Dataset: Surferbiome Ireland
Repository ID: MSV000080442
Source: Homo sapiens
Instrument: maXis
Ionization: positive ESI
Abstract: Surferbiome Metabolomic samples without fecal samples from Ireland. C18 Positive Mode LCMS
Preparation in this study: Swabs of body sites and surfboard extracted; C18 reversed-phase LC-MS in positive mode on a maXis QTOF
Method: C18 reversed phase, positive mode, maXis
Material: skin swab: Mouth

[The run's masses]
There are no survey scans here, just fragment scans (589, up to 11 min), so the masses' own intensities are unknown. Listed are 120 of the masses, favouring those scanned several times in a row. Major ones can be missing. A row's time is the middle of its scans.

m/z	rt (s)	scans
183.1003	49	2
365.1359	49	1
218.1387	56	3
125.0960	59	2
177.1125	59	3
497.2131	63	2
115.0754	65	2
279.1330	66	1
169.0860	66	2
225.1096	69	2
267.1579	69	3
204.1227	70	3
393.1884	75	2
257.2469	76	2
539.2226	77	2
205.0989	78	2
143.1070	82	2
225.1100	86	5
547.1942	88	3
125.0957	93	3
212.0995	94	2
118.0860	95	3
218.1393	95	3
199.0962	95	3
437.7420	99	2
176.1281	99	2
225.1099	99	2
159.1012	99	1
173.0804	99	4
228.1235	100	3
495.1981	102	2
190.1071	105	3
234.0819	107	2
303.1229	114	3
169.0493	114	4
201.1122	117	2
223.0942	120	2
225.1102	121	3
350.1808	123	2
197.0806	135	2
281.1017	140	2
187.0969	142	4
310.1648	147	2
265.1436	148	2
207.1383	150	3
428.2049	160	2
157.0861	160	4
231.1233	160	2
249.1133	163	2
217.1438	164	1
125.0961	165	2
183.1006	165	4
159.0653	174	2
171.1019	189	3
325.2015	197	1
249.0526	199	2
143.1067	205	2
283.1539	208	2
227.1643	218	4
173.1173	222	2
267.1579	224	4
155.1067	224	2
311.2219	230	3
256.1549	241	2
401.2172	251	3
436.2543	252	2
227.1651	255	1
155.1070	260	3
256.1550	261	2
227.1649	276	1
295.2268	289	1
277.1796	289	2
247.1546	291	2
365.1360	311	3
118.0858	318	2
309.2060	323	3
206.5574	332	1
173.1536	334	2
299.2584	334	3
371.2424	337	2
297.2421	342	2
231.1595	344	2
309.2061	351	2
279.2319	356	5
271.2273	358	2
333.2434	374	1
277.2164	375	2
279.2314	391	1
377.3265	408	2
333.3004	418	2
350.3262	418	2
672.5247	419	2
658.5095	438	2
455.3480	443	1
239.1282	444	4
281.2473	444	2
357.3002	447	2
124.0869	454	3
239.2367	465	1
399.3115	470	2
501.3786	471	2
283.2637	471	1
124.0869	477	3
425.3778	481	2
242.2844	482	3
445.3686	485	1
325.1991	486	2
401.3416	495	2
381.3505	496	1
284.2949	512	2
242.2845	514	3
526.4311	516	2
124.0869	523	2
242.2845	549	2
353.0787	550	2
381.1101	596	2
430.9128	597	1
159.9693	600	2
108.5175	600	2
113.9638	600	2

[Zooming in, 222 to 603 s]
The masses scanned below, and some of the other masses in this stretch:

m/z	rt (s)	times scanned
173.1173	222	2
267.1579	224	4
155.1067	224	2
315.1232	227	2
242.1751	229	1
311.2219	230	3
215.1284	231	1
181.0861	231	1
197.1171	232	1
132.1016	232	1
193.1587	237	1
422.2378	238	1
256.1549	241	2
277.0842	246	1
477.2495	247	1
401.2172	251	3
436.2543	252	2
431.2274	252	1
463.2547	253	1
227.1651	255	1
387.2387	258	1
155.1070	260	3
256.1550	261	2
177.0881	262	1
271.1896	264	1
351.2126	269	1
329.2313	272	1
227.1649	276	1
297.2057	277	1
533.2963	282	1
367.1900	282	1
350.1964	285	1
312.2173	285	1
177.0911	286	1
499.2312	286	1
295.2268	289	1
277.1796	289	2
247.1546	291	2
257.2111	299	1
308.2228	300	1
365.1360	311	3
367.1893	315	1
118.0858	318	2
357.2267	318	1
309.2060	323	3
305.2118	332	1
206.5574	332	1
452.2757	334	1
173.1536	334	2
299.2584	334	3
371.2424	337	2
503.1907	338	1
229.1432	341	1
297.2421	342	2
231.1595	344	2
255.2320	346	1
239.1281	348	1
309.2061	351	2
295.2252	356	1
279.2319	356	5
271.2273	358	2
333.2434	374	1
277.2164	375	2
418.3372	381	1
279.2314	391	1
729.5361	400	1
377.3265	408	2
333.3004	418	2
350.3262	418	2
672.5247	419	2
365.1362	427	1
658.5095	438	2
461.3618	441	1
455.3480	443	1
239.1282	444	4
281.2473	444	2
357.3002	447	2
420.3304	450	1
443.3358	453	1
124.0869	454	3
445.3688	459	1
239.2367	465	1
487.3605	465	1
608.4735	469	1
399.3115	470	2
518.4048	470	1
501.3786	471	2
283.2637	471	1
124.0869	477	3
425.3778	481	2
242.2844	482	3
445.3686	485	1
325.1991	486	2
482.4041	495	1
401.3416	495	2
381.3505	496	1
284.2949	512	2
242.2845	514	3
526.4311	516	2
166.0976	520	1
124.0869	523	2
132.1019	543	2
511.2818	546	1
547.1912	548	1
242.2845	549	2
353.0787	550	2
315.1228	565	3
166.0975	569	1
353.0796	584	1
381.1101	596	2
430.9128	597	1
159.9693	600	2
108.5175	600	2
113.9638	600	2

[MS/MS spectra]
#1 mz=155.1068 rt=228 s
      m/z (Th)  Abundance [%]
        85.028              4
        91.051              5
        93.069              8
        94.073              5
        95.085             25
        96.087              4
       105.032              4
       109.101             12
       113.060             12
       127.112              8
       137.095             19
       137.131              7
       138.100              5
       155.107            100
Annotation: Ion formula C9H15O2+; adduct and structure open.

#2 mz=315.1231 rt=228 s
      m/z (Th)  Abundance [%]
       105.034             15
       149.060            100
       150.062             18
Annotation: C18H19O5+; most likely C18H18O5 as [M+H]+. No structure assigned. A better scan would help confirm this. Confidence 0.83.
Fragment ions: 149.060 C9H9O2+ | 105.034 C7H5O+
Ranked candidates for C18H18O5 [M+H]+: Diethylene glycol dibenzoate, O=C(OCCOCCOC(=O)c1ccccc1)c1ccccc1 39% | something else 61%

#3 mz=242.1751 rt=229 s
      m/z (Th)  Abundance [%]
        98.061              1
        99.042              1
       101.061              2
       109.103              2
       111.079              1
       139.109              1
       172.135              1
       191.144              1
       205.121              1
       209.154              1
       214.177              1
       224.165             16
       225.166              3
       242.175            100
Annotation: Best ion formula, uncertain: C13H24NO3+. Confidence 0.84.
Fragment ions: 242.175 C13H24NO3+ (precursor) | 224.165 C13H22NO2+

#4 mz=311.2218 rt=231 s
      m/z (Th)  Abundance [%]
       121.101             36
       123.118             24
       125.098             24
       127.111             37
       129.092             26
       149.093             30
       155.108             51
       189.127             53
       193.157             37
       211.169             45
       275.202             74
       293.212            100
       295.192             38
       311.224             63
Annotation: C18H31O4+; most likely C18H30O4 as [M+H]+. No structure assigned.

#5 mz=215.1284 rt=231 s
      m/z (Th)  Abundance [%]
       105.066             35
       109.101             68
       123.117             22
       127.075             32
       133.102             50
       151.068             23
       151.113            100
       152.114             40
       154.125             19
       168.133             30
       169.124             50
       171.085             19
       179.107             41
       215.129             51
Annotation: Ion formula C11H19O4+; adduct and structure open.

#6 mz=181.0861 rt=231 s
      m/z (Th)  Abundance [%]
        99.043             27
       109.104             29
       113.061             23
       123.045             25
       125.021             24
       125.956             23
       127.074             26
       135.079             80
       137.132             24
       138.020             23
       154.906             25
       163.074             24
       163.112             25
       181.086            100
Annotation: Ion formula C10H13O3+; adduct and structure open.

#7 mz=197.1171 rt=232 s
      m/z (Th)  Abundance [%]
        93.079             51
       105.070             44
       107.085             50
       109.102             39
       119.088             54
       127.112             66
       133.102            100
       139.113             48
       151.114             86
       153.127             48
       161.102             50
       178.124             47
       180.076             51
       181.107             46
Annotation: Ion formula C11H17O3+; adduct and structure open.

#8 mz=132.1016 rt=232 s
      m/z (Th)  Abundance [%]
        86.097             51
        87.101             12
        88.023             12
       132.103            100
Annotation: C6H14NO2+; most likely C6H13NO2 as [M+H]+. No structure assigned. Confidence 0.91. Likely class: Carboxylic acids and derivatives.
Fragment ions: 132.103 C6H14NO2+ (precursor) | 86.097 C5H12N+
Ranked candidates for C6H13NO2 [M+H]+: Leucine, CC(C)CC(N)C(=O)O 34% | something else 66%

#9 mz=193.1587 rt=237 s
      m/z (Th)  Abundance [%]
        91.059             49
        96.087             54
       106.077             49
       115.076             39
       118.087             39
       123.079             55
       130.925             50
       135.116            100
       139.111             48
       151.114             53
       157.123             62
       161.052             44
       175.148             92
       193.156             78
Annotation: Neutral losses: H2O to 175.148.

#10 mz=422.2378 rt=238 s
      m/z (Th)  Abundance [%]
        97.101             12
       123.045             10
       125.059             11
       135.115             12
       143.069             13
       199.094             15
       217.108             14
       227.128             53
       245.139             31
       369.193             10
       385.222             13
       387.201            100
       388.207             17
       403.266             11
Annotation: Neutral losses: H2O + NH3 to 387.201. By mass alone: 123.045 C7H7O2+, 97.101 C7H13+.

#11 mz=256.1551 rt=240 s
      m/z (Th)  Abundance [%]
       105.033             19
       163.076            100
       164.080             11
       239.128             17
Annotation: Ion formula C13H22NO4+; adduct and structure open. Confidence 1.00. Likely class: Benzene and substituted derivatives.
Fragment ions: 239.128 C13H19O4+ | 163.076 C10H11O2+ | 105.033 C7H5O+

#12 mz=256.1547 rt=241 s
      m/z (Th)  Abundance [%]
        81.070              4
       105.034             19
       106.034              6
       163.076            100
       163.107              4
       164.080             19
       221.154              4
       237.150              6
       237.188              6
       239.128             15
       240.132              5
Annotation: Best ion formula, uncertain: C13H22NO4+. Confidence 0.83.
Fragment ions: 239.128 C13H19O4+ | 163.076 C10H11O2+ | 105.034 C7H5O+ | 81.070 C6H9+

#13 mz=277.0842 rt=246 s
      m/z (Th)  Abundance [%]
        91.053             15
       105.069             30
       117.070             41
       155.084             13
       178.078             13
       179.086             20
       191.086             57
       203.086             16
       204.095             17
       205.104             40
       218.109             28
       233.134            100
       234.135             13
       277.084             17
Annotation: By mass alone: 117.070 C9H9+.

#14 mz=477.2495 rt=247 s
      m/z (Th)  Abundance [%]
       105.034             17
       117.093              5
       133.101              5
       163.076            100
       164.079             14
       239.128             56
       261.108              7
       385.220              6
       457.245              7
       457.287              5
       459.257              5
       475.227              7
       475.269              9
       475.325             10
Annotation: Best ion formula, uncertain: C26H37O8+. Confidence 0.85.
Fragment ions: 385.220 C20H33O7+ | 239.128 C13H19O4+ | 163.076 C10H11O2+ | 133.101 C10H13+ | 105.034 C7H5O+

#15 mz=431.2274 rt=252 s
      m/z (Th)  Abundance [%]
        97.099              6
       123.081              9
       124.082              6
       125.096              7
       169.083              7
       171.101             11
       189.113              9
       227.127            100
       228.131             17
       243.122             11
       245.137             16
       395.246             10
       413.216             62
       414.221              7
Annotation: C21H35O9+; most likely C21H34O9 as [M+H]+. No structure assigned. Confidence 0.82.
Fragment ions: 413.216 C21H33O8+ | 245.137 C12H21O5+ | 243.122 C12H19O5+ | 227.127 C12H19O4+ | 189.113 C9H17O4+ | 171.101 C9H15O3+ | 125.096 C8H13O+ | 123.081 C8H11O+

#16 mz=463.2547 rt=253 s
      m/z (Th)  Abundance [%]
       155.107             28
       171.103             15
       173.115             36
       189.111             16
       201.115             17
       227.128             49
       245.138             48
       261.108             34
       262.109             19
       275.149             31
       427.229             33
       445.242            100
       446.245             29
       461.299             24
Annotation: Best ion formula, uncertain: C22H39O10+.

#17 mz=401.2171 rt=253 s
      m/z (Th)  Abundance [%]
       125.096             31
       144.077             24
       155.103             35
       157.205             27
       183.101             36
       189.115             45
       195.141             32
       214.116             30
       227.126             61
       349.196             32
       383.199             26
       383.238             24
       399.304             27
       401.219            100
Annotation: Best ion formula, uncertain: C20H33O8+. A better scan would help confirm this. Much of the strong signal is not assigned to this ion.

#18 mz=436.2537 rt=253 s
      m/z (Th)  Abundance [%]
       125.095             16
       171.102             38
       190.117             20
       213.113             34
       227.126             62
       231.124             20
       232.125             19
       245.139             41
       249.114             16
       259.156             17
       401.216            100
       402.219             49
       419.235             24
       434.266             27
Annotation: Best ion formula, uncertain: C20H38NO9+.
Fragment ions: 401.216 C20H33O8+ | 245.139 C12H21O5+ | 232.125 C18H16+• | 231.124 C11H19O5+ | 227.126 C12H19O4+ | 213.113 C11H17O4+ | 171.102 C9H15O3+

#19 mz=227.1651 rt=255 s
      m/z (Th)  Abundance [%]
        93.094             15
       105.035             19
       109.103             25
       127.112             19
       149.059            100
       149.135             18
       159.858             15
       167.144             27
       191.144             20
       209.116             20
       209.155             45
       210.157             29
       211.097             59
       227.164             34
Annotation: Best ion formula, uncertain: C13H23O3+. Much of the strong signal is not assigned to this ion.

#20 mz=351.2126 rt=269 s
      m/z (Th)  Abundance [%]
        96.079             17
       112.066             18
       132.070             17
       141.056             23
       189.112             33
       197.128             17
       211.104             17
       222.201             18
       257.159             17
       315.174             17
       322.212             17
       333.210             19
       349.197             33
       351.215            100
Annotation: Best ion formula, uncertain: C18H32NaO5+. This ion alone may not settle the call.

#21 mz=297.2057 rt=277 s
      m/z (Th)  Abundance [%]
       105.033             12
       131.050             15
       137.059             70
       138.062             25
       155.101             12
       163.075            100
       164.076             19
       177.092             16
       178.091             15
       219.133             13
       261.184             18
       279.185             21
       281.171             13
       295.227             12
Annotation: Neutral losses: 2 H2O to 261.184. Ranked ion formulas (unconfirmed): C17H29O4+ 0.32.

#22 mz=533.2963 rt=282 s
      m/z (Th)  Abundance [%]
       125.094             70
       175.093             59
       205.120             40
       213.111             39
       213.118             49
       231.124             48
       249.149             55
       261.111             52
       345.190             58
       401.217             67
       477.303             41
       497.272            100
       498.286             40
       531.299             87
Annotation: Neutral losses: 2 H2O to 497.272.

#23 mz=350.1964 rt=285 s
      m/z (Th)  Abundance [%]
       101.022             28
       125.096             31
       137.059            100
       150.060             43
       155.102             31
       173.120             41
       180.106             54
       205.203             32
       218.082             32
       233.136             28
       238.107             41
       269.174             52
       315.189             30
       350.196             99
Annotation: No annotation.

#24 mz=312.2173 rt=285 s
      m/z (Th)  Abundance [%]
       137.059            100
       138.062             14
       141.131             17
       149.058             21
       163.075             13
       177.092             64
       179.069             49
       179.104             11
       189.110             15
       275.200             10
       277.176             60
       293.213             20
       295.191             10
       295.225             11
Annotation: Ion formula C17H30NO4+; adduct and structure open.

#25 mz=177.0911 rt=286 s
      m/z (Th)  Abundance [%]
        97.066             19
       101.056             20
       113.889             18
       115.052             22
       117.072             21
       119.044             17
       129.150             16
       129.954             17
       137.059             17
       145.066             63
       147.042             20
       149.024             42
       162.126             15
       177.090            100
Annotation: C11H13O2+; most likely C11H12O2 as [M+H]+. No structure assigned.

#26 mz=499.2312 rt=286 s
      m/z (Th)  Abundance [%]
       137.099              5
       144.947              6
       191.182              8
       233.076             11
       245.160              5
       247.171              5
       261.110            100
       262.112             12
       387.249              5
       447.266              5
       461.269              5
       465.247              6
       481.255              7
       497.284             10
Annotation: Best ion formula, uncertain: C26H36NaO8+. Confidence 0.81.
Fragment ions: 261.110 C13H18NaO4+ | 247.171 C16H23O2+

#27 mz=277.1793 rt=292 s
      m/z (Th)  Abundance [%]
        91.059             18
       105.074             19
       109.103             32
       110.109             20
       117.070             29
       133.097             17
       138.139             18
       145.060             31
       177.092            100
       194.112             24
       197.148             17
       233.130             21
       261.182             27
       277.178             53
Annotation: By mass alone: 117.070 C9H9+.

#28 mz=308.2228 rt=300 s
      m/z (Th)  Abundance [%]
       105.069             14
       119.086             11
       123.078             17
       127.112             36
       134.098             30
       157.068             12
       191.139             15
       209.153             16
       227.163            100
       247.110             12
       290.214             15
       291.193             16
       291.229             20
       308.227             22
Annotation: Ion formula C18H30NO3+; adduct and structure open.

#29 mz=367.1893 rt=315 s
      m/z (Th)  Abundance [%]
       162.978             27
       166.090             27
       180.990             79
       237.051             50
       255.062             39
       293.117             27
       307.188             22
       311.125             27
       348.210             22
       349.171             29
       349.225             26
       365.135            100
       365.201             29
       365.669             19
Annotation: Best ion formula, uncertain: C16H32O7P+.

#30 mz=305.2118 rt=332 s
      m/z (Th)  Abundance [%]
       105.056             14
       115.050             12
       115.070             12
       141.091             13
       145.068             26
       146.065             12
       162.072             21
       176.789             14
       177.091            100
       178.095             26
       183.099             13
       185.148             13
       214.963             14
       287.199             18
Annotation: Ion formula C19H29O3+; adduct and structure open. Much of the strong signal is not assigned to this ion.

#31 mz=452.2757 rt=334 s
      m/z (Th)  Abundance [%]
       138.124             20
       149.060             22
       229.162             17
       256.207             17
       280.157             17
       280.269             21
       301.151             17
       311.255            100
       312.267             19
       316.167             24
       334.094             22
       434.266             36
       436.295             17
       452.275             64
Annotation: Neutral losses: H2O to 434.266, C2H8NO4P to 311.255.

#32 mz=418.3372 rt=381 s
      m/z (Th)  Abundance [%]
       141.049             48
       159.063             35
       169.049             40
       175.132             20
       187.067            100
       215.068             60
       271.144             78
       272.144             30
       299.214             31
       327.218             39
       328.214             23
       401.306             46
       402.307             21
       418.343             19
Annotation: Unknown.

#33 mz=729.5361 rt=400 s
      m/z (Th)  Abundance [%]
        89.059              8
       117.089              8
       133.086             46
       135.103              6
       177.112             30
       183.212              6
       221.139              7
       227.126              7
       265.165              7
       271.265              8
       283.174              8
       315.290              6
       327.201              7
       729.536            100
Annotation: Best ion formula, uncertain: C37H77O13+. Confidence 0.62.
Fragment ions: 729.536 C37H77O13+ (precursor) | 327.201 C14H31O8+ | 315.290 C19H39O3+ | 283.174 C12H27O7+ | 265.165 C12H25O6+ | 221.139 C10H21O5+ | 183.212 C13H27+ | 177.112 C8H17O4+ | 133.086 C6H13O3+ | 89.059 C4H9O2+
Ranked candidates for C37H76O13 [M+H]+: CCCCCCCCCCCCCOCCOCCOCCOCCOCCOCCOCCOCCOCCOCCOCCOCCO 20% | CC(C)CCCCCCCCCCOCCOCCOCCOCCOCCOCCOCCOCCOCCOCCOCCOCCO 3% | something else 77%

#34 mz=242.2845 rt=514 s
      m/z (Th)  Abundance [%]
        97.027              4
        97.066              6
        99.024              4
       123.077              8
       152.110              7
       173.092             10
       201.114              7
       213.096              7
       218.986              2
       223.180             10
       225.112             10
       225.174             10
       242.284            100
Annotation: Best ion formula, uncertain: C16H36N+.

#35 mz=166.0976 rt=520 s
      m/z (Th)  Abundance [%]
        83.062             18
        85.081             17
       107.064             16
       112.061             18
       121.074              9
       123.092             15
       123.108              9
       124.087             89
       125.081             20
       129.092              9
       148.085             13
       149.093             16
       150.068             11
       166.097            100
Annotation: C8H12N3O+; most likely C8H11N3O as [M+H]+. No structure assigned.

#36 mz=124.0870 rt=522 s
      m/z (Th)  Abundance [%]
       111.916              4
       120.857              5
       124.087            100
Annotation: Best ion formula, uncertain: C6H10N3+. A better scan would help confirm this.

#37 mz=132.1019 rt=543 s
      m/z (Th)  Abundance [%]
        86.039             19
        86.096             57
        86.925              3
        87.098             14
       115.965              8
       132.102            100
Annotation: C6H14NO2+; most likely C6H13NO2 as [M+H]+. No structure assigned. A better scan would help confirm this. Confidence 0.90.
Fragment ions: 132.102 C6H14NO2+ (precursor) | 86.096 C5H12N+
Ranked candidates for C6H13NO2 [M+H]+: Leucine, CC(C)CC(N)C(=O)O 31% | something else 69%

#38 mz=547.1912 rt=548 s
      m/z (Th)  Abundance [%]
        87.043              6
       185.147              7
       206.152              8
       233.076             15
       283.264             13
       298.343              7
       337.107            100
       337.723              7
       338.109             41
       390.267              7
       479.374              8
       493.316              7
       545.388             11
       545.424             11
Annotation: Best ion formula, uncertain: C30H31N2O6S+. Confidence 0.58.
Fragment ions: 87.043 C4H7O2+
Ranked candidates for C30H30N2O6S [M+H]+: CCOC(Cc1ccc(OCc2ccc(Sc3ccc(-c4cc(C(=O)NC)no4)cc3)cc2C)cc1)C(=O)O 20% | something else 80%

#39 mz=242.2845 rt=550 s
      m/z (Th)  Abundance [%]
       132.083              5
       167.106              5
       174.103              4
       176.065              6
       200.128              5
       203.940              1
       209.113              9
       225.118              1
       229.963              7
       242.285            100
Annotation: Ion formula C16H36N+; adduct and structure open.

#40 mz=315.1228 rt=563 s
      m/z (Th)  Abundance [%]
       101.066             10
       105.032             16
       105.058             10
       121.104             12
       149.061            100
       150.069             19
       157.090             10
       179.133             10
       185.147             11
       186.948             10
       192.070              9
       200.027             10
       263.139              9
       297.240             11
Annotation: [M+H]+ of C18H18O5; probably Diethylene glycol dibenzoate, O=C(OCCOCCOC(=O)c1ccccc1)c1ccccc1 or a near isomer. Confidence 0.75.
Fragment ions: 149.061 C9H9O2+
Ranked candidates for C18H18O5 [M+H]+: Diethylene glycol dibenzoate, O=C(OCCOCCOC(=O)c1ccccc1)c1ccccc1 43% | something else 57%

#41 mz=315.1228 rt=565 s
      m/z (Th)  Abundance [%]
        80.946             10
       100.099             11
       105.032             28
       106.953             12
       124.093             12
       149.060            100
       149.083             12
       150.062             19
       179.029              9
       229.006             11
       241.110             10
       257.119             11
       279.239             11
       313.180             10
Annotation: Tentatively Diethylene glycol dibenzoate, O=C(OCCOCCOC(=O)c1ccccc1)c1ccccc1 (C18H18O5, [M+H]+). Much of the strong signal is not assigned to this ion.

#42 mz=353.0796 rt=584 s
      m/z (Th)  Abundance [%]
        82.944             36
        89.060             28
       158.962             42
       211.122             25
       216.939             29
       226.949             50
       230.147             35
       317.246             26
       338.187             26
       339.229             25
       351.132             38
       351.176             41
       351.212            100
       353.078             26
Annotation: By mass alone: 89.060 C4H9O2+. Possible markers: 89.060 (polyethylene glycol unit).

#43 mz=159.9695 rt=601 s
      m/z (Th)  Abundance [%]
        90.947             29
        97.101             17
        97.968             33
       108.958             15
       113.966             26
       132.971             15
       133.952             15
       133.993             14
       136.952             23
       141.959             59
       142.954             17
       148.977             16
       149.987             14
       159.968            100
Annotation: Neutral losses: H2O to 141.959.

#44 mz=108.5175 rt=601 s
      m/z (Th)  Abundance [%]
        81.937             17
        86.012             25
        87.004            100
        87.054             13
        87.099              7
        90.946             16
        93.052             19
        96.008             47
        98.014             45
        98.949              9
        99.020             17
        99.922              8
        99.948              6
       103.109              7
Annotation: Unassigned.

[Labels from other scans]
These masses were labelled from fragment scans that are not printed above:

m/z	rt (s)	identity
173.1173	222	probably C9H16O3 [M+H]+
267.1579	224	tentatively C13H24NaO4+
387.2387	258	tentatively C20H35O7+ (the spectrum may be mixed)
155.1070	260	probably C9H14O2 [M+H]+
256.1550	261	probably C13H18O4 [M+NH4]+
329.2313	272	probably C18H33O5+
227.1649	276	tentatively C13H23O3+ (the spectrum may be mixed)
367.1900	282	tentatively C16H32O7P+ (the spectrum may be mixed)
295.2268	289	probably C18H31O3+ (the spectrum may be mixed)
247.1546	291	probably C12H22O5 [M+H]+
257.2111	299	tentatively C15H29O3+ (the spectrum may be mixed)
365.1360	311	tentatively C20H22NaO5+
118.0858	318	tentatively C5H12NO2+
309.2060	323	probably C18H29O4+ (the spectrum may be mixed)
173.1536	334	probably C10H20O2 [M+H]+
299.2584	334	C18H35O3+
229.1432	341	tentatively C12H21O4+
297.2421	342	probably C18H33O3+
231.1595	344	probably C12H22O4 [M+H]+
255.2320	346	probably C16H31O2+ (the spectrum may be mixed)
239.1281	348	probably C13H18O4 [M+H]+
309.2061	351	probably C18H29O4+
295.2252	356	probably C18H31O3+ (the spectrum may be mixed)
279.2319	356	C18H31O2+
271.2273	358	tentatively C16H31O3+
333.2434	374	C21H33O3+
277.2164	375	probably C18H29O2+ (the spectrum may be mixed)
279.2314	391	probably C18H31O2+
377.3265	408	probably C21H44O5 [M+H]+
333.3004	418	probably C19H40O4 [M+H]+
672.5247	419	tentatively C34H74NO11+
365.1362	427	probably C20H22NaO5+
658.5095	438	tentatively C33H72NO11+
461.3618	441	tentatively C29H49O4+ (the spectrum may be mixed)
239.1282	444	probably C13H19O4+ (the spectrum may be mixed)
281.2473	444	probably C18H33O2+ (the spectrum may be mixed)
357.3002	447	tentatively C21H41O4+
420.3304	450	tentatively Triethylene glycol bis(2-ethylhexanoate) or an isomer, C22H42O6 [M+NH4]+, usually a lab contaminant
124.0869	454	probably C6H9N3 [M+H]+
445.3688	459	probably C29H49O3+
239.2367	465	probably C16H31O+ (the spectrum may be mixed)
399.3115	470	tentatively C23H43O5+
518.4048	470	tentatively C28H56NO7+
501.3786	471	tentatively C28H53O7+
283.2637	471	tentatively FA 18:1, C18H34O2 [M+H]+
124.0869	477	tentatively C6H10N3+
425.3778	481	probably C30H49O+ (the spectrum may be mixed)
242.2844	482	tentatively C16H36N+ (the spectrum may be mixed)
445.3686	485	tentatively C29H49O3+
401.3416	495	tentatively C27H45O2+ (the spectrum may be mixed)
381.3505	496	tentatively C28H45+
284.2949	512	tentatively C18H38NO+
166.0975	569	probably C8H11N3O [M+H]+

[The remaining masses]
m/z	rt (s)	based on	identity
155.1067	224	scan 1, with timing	probably [M+H-H2O]+ of the molecule that gives 173.1173 (C9H16O3)
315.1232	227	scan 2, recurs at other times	probably C18H18O5 [M+H]+ (perhaps background, or a peak's tail)
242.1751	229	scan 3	tentatively C13H24NO3+
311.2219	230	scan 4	probably C18H30O4 [M+H]+
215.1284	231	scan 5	probably C11H19O4+
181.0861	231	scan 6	probably C10H13O3+
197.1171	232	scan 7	probably C11H17O3+
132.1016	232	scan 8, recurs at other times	probably C6H13NO2 [M+H]+ (perhaps background, or a peak's tail)
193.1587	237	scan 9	unlabelled
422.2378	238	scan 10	unlabelled
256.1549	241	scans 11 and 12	C13H22NO4+
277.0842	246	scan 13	unlabelled
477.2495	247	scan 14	tentatively C26H37O8+
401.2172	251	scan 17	tentatively C20H33O8+ (the spectrum may be mixed)
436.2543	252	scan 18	tentatively C20H38NO9+
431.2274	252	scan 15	probably C21H34O9 [M+H]+
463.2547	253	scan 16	tentatively C22H39O10+
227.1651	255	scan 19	tentatively C13H23O3+ (the spectrum may be mixed)
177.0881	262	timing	probably [M+Na]+ of the molecule that gives 155.1070 (C9H14O2)
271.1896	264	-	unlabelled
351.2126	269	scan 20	tentatively C18H32NaO5+
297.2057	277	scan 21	unlabelled
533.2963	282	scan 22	unlabelled
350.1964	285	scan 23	unlabelled
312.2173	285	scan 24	probably C17H30NO4+
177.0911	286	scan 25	probably C11H12O2 [M+H]+
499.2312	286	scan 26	tentatively C26H36NaO8+
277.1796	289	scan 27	unlabelled
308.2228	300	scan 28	probably C18H30NO3+
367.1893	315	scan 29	tentatively C16H32O7P+
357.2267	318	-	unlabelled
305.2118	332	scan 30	probably C19H29O3+ (the spectrum may be mixed)
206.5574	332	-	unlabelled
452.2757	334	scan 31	unlabelled
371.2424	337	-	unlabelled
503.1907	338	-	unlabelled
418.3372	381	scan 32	unlabelled
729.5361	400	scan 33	tentatively C37H77O13+
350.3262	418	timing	probably [M+NH4]+ of the molecule that gives 333.3004 (C19H40O4)
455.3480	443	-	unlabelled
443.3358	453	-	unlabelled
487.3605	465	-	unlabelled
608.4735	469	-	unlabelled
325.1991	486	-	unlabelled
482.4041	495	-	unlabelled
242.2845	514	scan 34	tentatively C16H36N+
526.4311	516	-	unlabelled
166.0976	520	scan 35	probably C8H11N3O [M+H]+
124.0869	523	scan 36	tentatively C6H10N3+
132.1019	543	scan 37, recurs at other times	probably C6H13NO2 [M+H]+ (perhaps background, or a peak's tail)
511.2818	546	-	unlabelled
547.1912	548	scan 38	tentatively C30H31N2O6S+
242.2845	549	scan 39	probably C16H36N+
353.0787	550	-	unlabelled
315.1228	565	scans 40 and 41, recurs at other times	likely Diethylene glycol dibenzoate or an isomer, C18H18O5 [M+H]+, usually a lab contaminant (perhaps background, or a peak's tail)
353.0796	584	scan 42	unlabelled
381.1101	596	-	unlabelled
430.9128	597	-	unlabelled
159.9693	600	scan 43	unlabelled
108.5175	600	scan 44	unlabelled
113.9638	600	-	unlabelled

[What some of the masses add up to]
- At 222 s, 2 masses probably come from one molecule, C9H16O3: 173.1173 [M+H]+ and 155.1067 [M+H-H2O]+.
- At 260 s, 2 masses probably come from one molecule, C9H14O2: 155.1070 [M+H]+ and 177.0881 [M+Na]+.
- At 418 s, 2 masses probably come from one molecule, C19H40O4: 333.3004 [M+H]+ and 350.3262 [M+NH4]+.